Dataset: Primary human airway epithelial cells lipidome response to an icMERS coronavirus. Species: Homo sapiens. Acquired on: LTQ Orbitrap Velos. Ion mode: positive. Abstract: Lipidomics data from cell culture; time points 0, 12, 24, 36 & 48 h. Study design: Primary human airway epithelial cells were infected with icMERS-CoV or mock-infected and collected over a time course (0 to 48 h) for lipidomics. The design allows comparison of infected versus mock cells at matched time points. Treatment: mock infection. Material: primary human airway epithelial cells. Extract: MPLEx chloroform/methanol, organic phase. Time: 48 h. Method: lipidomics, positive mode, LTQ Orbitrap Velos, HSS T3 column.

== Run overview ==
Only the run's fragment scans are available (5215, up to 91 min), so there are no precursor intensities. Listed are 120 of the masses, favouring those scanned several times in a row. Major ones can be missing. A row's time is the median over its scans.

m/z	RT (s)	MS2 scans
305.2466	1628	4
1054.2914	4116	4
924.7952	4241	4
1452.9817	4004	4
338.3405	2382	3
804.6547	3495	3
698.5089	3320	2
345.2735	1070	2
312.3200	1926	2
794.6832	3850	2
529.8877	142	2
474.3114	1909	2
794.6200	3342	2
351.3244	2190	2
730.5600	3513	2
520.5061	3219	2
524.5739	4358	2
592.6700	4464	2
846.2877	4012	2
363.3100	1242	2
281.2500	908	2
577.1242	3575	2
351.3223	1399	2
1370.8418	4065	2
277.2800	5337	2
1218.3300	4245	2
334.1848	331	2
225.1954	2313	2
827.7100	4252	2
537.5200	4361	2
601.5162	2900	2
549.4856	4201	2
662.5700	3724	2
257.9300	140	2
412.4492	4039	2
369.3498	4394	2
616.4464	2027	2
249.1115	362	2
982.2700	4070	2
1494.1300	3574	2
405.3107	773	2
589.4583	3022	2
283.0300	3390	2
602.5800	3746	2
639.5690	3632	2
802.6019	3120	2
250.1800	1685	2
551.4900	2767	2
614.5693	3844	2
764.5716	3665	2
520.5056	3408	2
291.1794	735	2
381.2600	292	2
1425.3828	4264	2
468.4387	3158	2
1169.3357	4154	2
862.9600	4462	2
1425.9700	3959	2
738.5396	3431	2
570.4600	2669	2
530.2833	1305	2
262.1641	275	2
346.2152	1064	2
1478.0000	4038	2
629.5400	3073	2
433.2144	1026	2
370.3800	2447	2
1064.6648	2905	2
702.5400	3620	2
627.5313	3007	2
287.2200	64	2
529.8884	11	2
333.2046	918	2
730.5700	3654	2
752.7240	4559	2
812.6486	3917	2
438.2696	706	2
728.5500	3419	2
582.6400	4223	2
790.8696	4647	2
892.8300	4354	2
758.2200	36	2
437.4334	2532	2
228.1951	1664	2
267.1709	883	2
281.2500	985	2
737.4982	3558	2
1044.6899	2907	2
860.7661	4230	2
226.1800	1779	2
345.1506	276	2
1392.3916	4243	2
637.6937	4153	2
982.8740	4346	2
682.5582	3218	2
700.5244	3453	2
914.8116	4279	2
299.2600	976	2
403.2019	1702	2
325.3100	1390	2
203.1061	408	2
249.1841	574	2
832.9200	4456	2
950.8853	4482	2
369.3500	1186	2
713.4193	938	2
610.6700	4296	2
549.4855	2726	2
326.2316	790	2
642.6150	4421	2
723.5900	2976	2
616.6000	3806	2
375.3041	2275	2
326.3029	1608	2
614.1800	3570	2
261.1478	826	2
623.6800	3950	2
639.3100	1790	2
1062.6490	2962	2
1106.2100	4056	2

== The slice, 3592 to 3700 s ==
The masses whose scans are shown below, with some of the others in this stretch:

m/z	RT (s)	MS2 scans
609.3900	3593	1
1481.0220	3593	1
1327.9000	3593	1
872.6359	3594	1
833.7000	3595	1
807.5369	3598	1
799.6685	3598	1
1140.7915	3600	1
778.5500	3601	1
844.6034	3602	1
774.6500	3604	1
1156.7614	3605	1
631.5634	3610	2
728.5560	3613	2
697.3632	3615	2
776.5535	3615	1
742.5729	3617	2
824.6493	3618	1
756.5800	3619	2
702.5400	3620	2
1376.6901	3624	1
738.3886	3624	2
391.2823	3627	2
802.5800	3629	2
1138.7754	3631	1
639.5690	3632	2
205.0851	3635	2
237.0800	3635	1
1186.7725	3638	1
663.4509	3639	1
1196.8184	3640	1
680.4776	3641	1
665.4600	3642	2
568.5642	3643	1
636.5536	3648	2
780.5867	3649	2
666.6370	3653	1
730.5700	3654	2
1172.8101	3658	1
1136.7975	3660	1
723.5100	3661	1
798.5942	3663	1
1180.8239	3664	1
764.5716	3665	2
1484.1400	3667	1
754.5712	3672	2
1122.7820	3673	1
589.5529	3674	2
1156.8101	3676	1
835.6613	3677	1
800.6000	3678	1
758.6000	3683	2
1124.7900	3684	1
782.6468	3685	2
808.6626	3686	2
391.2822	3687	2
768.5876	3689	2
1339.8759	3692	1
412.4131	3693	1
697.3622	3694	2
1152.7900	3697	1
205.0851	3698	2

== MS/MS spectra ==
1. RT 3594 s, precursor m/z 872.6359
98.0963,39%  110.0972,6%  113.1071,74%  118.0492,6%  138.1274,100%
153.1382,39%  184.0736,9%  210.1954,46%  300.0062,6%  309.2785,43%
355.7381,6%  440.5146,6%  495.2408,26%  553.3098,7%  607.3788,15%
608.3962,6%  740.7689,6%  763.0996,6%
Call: Fragments with one fitting formula: 153.1382 C9H17N2+, 138.1274 C9H16N+, 118.0492 C4H8NO3+, 113.1071 C6H13N2+, 98.0963 C6H12N+.

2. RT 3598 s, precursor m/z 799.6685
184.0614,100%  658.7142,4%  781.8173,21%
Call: Best ion formula, uncertain: C46H92N2O6P+. This scan alone may not settle the call.

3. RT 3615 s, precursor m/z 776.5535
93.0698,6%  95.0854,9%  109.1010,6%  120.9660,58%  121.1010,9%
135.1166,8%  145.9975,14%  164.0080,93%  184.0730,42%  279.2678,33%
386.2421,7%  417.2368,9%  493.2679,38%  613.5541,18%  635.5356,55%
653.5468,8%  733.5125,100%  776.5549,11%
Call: Best ion formula, uncertain: C43H80NNaO7P+.
Peaks: m/z 776.5549 precursor; m/z 733.5125 C41H75NaO7P+ (loss of C2H5N); m/z 635.5356 C41H72NaO3+ (loss of C2H8NO4P); m/z 493.2679 C25H43NaO6P+; m/z 417.2368 C19H39NaO6P+; m/z 386.2421 C18H38NNaO4P+; m/z 279.2678 C19H35O+; m/z 164.0080 C2H8NNaO4P+; m/z 145.9975 C2H6NNaO3P+; m/z 135.1166 C10H15+; m/z 121.1010 C9H13+; m/z 109.1010 C8H13+; m/z 95.0854 C7H11+; m/z 93.0698 C7H9+

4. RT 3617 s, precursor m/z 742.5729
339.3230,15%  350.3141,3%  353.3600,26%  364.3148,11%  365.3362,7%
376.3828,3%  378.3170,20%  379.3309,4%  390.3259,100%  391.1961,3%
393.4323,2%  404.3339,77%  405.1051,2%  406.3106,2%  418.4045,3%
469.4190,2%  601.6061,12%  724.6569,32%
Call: Ion formula C42H81NO7P+; adduct and structure open. This scan alone may not settle the call.

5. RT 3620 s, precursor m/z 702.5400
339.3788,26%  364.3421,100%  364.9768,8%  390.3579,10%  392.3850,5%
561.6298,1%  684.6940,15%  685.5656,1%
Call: Ion formula C39H77NO7P+; adduct and structure open. This scan alone may not settle the call. Much of the strong signal is not assigned to this ion.

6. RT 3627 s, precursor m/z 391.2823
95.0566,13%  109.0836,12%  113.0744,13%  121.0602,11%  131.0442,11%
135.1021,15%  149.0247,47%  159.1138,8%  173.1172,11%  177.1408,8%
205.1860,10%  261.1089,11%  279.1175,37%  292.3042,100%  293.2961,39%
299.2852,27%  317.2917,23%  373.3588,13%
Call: Best ion formula, uncertain: C24H39O4+.

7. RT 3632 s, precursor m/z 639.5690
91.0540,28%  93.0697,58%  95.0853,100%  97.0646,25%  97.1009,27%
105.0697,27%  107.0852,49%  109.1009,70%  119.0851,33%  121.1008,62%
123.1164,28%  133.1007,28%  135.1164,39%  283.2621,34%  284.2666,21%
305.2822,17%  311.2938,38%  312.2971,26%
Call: Best ion formula, uncertain: C43H75O3+.
Peaks: m/z 311.2938 C20H39O2+; m/z 305.2822 C21H37O+; m/z 283.2621 C18H35O2+; m/z 135.1164 C10H15+; m/z 133.1007 C10H13+; m/z 123.1164 C9H15+; m/z 121.1008 C9H13+; m/z 119.0851 C9H11+; m/z 109.1009 C8H13+; m/z 107.0852 C8H11+; m/z 105.0697 C8H9+; m/z 97.1009 C7H13+; m/z 97.0646 C6H9O+; m/z 95.0853 C7H11+; m/z 93.0697 C7H9+; m/z 91.0540 C7H7+

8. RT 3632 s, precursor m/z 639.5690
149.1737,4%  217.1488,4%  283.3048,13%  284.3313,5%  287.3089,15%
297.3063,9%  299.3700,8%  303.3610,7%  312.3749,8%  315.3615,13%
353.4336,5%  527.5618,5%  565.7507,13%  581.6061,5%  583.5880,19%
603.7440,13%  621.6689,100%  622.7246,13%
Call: Best ion formula, uncertain: C43H75O3+. This scan alone may not settle the call. Much of the strong signal is not assigned to this ion.

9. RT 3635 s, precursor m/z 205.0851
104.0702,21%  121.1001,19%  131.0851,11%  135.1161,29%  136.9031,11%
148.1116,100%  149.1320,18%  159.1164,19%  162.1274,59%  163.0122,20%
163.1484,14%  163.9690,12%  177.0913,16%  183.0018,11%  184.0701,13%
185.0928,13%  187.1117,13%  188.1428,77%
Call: Best ion formula, uncertain: C12H13O3+. This scan alone may not settle the call.

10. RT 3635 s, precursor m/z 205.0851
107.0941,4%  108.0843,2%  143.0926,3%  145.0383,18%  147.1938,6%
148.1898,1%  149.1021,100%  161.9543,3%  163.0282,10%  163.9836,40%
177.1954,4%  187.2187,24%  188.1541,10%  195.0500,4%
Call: Best ion formula, uncertain: C12H13O3+. This scan alone may not settle the call. Much of the strong signal is not assigned to this ion.

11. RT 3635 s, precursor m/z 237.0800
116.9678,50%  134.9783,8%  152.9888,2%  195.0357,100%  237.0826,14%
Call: Reads as inorganic or metal-containing ion.

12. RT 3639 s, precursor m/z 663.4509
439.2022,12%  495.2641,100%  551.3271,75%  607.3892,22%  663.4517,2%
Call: [M+H]+ of C42H63O4P, probably Tris(2,4-di-tert-butylphenyl)phosphate, CC(C)(C)c1ccc(OP(=O)(Oc2ccc(C(C)(C)C)cc2C(C)(C)C)Oc2ccc(C(C)(C)C)cc2C(C)(C)C)c(C(C)(C)C)c1. Likely class: Organic phosphoric acids and derivatives.
Peaks: m/z 663.4517 precursor; m/z 607.3892 C38H56O4P+ (loss of C4H8); m/z 551.3271 C34H48O4P+ (loss of C8H16); m/z 495.2641 C30H40O4P+ (loss of C12H24); m/z 439.2022 C26H32O4P+
Structure candidates for C42H63O4P [M+H]+, most likely first: Tris(2,4-di-tert-butylphenyl)phosphate, CC(C)(C)c1ccc(OP(=O)(Oc2ccc(C(C)(C)C)cc2C(C)(C)C)Oc2ccc(C(C)(C)C)cc2C(C)(C)C)c(C(C)(C)C)c1 (0.80); tris(3,5-ditert-butylphenyl) phosphate, CC(C)(C)c1cc(OP(=O)(Oc2cc(C(C)(C)C)cc(C(C)(C)C)c2)Oc2cc(C(C)(C)C)cc(C(C)(C)C)c2)cc(C(C)(C)C)c1 (0.04); something else (0.16)

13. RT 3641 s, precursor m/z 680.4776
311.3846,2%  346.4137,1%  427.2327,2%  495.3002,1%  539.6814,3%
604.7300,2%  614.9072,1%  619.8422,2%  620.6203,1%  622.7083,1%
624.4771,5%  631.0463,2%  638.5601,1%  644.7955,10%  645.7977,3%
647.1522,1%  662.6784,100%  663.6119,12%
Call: Best ion formula, uncertain: C42H67NO4P+. This ion alone may not settle the call. Much of the strong signal is not assigned to this ion.

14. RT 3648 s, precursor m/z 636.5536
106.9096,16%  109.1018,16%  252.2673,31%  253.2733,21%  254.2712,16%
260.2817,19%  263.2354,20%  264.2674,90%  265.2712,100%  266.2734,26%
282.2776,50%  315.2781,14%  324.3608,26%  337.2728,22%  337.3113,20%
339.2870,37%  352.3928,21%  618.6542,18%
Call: Best ion formula, uncertain: C39H74NO5+.

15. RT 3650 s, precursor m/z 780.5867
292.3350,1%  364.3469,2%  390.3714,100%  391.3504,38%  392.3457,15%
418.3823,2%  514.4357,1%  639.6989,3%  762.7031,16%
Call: Best ion formula, uncertain: C45H83NO7P+.
Peaks: m/z 390.3714 C26H48NO+

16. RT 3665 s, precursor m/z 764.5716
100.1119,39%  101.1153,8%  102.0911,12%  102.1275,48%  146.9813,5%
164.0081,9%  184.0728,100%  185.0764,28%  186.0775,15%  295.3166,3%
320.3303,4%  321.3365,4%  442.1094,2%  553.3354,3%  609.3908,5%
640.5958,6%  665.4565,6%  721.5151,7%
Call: Fragments with one fitting formula: 102.1275 C6H16N+, 102.0911 C5H12NO+, 100.1119 C6H14N+.

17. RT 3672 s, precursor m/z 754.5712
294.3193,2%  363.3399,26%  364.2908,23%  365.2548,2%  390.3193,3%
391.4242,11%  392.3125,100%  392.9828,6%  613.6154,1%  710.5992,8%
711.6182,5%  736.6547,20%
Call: Ion formula C43H81NO7P+; adduct and structure open. This scan alone may not settle the call.

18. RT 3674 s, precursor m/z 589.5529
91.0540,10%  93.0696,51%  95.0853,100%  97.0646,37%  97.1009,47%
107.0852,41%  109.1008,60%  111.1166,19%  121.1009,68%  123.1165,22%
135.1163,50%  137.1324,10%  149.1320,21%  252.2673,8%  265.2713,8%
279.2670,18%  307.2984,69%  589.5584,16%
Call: C39H73O3+; most likely C39H72O3 as [M+H]+. No structure assigned.
Peaks: m/z 589.5584 precursor; m/z 307.2984 C21H39O+; m/z 279.2670 C19H35O+; m/z 149.1320 C11H17+; m/z 137.1324 C10H17+; m/z 135.1163 C10H15+; m/z 123.1165 C9H15+; m/z 121.1009 C9H13+; m/z 111.1166 C8H15+; m/z 109.1008 C8H13+; m/z 107.0852 C8H11+; m/z 97.1009 C7H13+; m/z 97.0646 C6H9O+; m/z 95.0853 C7H11+; m/z 93.0696 C7H9+; m/z 91.0540 C7H7+

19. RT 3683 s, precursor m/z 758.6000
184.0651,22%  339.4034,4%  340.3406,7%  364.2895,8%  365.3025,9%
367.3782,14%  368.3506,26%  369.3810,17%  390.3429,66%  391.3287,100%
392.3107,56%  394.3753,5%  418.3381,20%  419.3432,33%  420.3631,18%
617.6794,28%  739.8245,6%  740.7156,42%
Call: Best ion formula, uncertain: C43H85NO7P+. This scan alone may not settle the call.

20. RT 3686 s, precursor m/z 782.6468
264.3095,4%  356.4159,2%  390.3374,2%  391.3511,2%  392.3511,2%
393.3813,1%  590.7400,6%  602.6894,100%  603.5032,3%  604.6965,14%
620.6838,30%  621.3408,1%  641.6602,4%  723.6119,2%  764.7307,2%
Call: Ion formula C46H88NO8+; adduct and structure open. This scan alone may not settle the call. Much of the strong signal is not assigned to this ion.

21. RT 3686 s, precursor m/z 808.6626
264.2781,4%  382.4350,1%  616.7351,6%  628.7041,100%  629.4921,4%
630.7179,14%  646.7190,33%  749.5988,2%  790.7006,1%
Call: Ion formula C48H90NO8+; adduct and structure open. This scan alone may not settle the call. Much of the strong signal is not assigned to this ion.

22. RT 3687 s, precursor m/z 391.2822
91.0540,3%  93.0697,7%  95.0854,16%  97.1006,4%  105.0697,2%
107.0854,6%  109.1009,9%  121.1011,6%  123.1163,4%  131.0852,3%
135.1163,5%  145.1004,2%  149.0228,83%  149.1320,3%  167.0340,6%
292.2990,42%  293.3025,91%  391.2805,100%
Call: Fragments with one fitting formula: 135.1163 C10H15+, 121.1011 C9H13+, 109.1009 C8H13+, 107.0854 C8H11+, 95.0854 C7H11+, 93.0697 C7H9+.

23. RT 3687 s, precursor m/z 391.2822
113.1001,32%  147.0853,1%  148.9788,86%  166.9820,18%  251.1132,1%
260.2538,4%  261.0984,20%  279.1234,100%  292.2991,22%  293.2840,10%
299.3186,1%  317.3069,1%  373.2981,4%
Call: Ion formula C24H39O4+; adduct and structure open. This scan alone may not settle the call. Much of the strong signal is not assigned to this ion.

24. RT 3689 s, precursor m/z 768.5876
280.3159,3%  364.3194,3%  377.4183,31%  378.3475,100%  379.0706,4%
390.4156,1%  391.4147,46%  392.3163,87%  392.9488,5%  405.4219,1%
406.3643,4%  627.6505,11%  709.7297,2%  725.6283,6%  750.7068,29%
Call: A weak lead: PC 36:2, C44H84NO8P, [M+H-H2O]+.
Peaks: m/z 392.3163 C24H42NO3+

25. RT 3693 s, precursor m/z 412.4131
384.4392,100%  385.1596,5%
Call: Best ion formula, uncertain: C26H54NO2+. Much of the strong signal is not assigned to this ion.

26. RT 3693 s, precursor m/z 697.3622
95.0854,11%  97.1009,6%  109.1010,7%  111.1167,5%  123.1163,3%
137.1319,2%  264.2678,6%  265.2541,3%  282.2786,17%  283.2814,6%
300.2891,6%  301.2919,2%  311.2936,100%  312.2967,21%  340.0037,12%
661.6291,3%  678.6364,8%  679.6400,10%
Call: Fragments with one fitting formula: 109.1010 C8H13+, 97.1009 C7H13+, 95.0854 C7H11+.

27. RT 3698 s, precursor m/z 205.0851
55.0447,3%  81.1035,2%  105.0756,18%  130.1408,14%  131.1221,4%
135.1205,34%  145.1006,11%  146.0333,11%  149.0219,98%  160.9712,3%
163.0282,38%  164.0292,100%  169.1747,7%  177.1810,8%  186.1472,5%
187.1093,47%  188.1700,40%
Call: Best ion formula, uncertain: C12H13O3+. This spectrum alone may not be enough to confirm it. Much of the strong signal is not assigned to this ion.

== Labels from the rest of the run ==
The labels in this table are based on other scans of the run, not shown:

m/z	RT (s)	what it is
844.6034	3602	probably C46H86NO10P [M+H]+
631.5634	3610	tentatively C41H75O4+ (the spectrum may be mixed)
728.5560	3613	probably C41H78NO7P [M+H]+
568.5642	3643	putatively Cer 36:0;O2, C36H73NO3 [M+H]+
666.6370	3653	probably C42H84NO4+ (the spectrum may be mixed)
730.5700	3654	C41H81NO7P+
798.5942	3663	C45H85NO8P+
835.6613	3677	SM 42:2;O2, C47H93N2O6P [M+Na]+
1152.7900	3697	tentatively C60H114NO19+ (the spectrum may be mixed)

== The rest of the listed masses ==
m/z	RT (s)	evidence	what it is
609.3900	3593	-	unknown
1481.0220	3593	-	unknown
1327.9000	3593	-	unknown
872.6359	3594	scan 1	unknown
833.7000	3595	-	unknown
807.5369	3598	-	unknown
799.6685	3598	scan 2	tentatively C46H92N2O6P+
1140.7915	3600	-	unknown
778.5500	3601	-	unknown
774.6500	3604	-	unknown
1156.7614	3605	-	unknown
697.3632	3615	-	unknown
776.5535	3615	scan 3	tentatively C43H80NNaO7P+
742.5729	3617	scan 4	probably C42H81NO7P+
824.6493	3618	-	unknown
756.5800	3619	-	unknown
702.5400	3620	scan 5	probably C39H77NO7P+ (the spectrum may be mixed)
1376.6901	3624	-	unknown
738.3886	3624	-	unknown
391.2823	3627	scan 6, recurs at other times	tentatively C24H39O4+ (perhaps background, or a peak's tail)
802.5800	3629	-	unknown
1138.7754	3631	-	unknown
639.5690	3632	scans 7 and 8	tentatively C43H75O3+
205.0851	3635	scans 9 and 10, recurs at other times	tentatively C12H13O3+ (perhaps background, or a peak's tail)
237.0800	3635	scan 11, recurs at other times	probably an inorganic or metal-containing ion (perhaps background, or a peak's tail)
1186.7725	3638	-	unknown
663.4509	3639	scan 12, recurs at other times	likely Tris(2,4-di-tert-butylphenyl)phosphate, C42H63O4P [M+H]+, usually a lab contaminant (perhaps background, or a peak's tail)
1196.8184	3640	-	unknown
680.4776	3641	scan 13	tentatively C42H67NO4P+ (the spectrum may be mixed)
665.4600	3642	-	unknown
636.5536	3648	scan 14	tentatively C39H74NO5+
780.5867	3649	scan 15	tentatively C45H83NO7P+
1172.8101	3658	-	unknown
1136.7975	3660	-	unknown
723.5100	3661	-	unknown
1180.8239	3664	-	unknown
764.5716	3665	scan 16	unknown
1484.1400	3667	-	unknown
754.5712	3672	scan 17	probably C43H81NO7P+
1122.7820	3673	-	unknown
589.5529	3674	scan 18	probably C39H72O3 [M+H]+
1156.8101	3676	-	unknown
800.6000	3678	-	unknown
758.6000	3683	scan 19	tentatively C43H85NO7P+
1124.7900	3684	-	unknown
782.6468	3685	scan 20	probably C46H88NO8+ (the spectrum may be mixed)
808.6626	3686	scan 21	probably C48H90NO8+ (the spectrum may be mixed)
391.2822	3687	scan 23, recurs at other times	probably C24H39O4+ (the spectrum may be mixed) (perhaps background, or a peak's tail)
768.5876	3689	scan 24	tentatively PC 36:2, C44H84NO8P [M+H-H2O]+
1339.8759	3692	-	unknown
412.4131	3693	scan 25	tentatively C26H54NO2+ (the spectrum may be mixed)
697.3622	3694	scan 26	unknown
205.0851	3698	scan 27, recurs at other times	tentatively C12H13O3+ (the spectrum may be mixed) (perhaps background, or a peak's tail)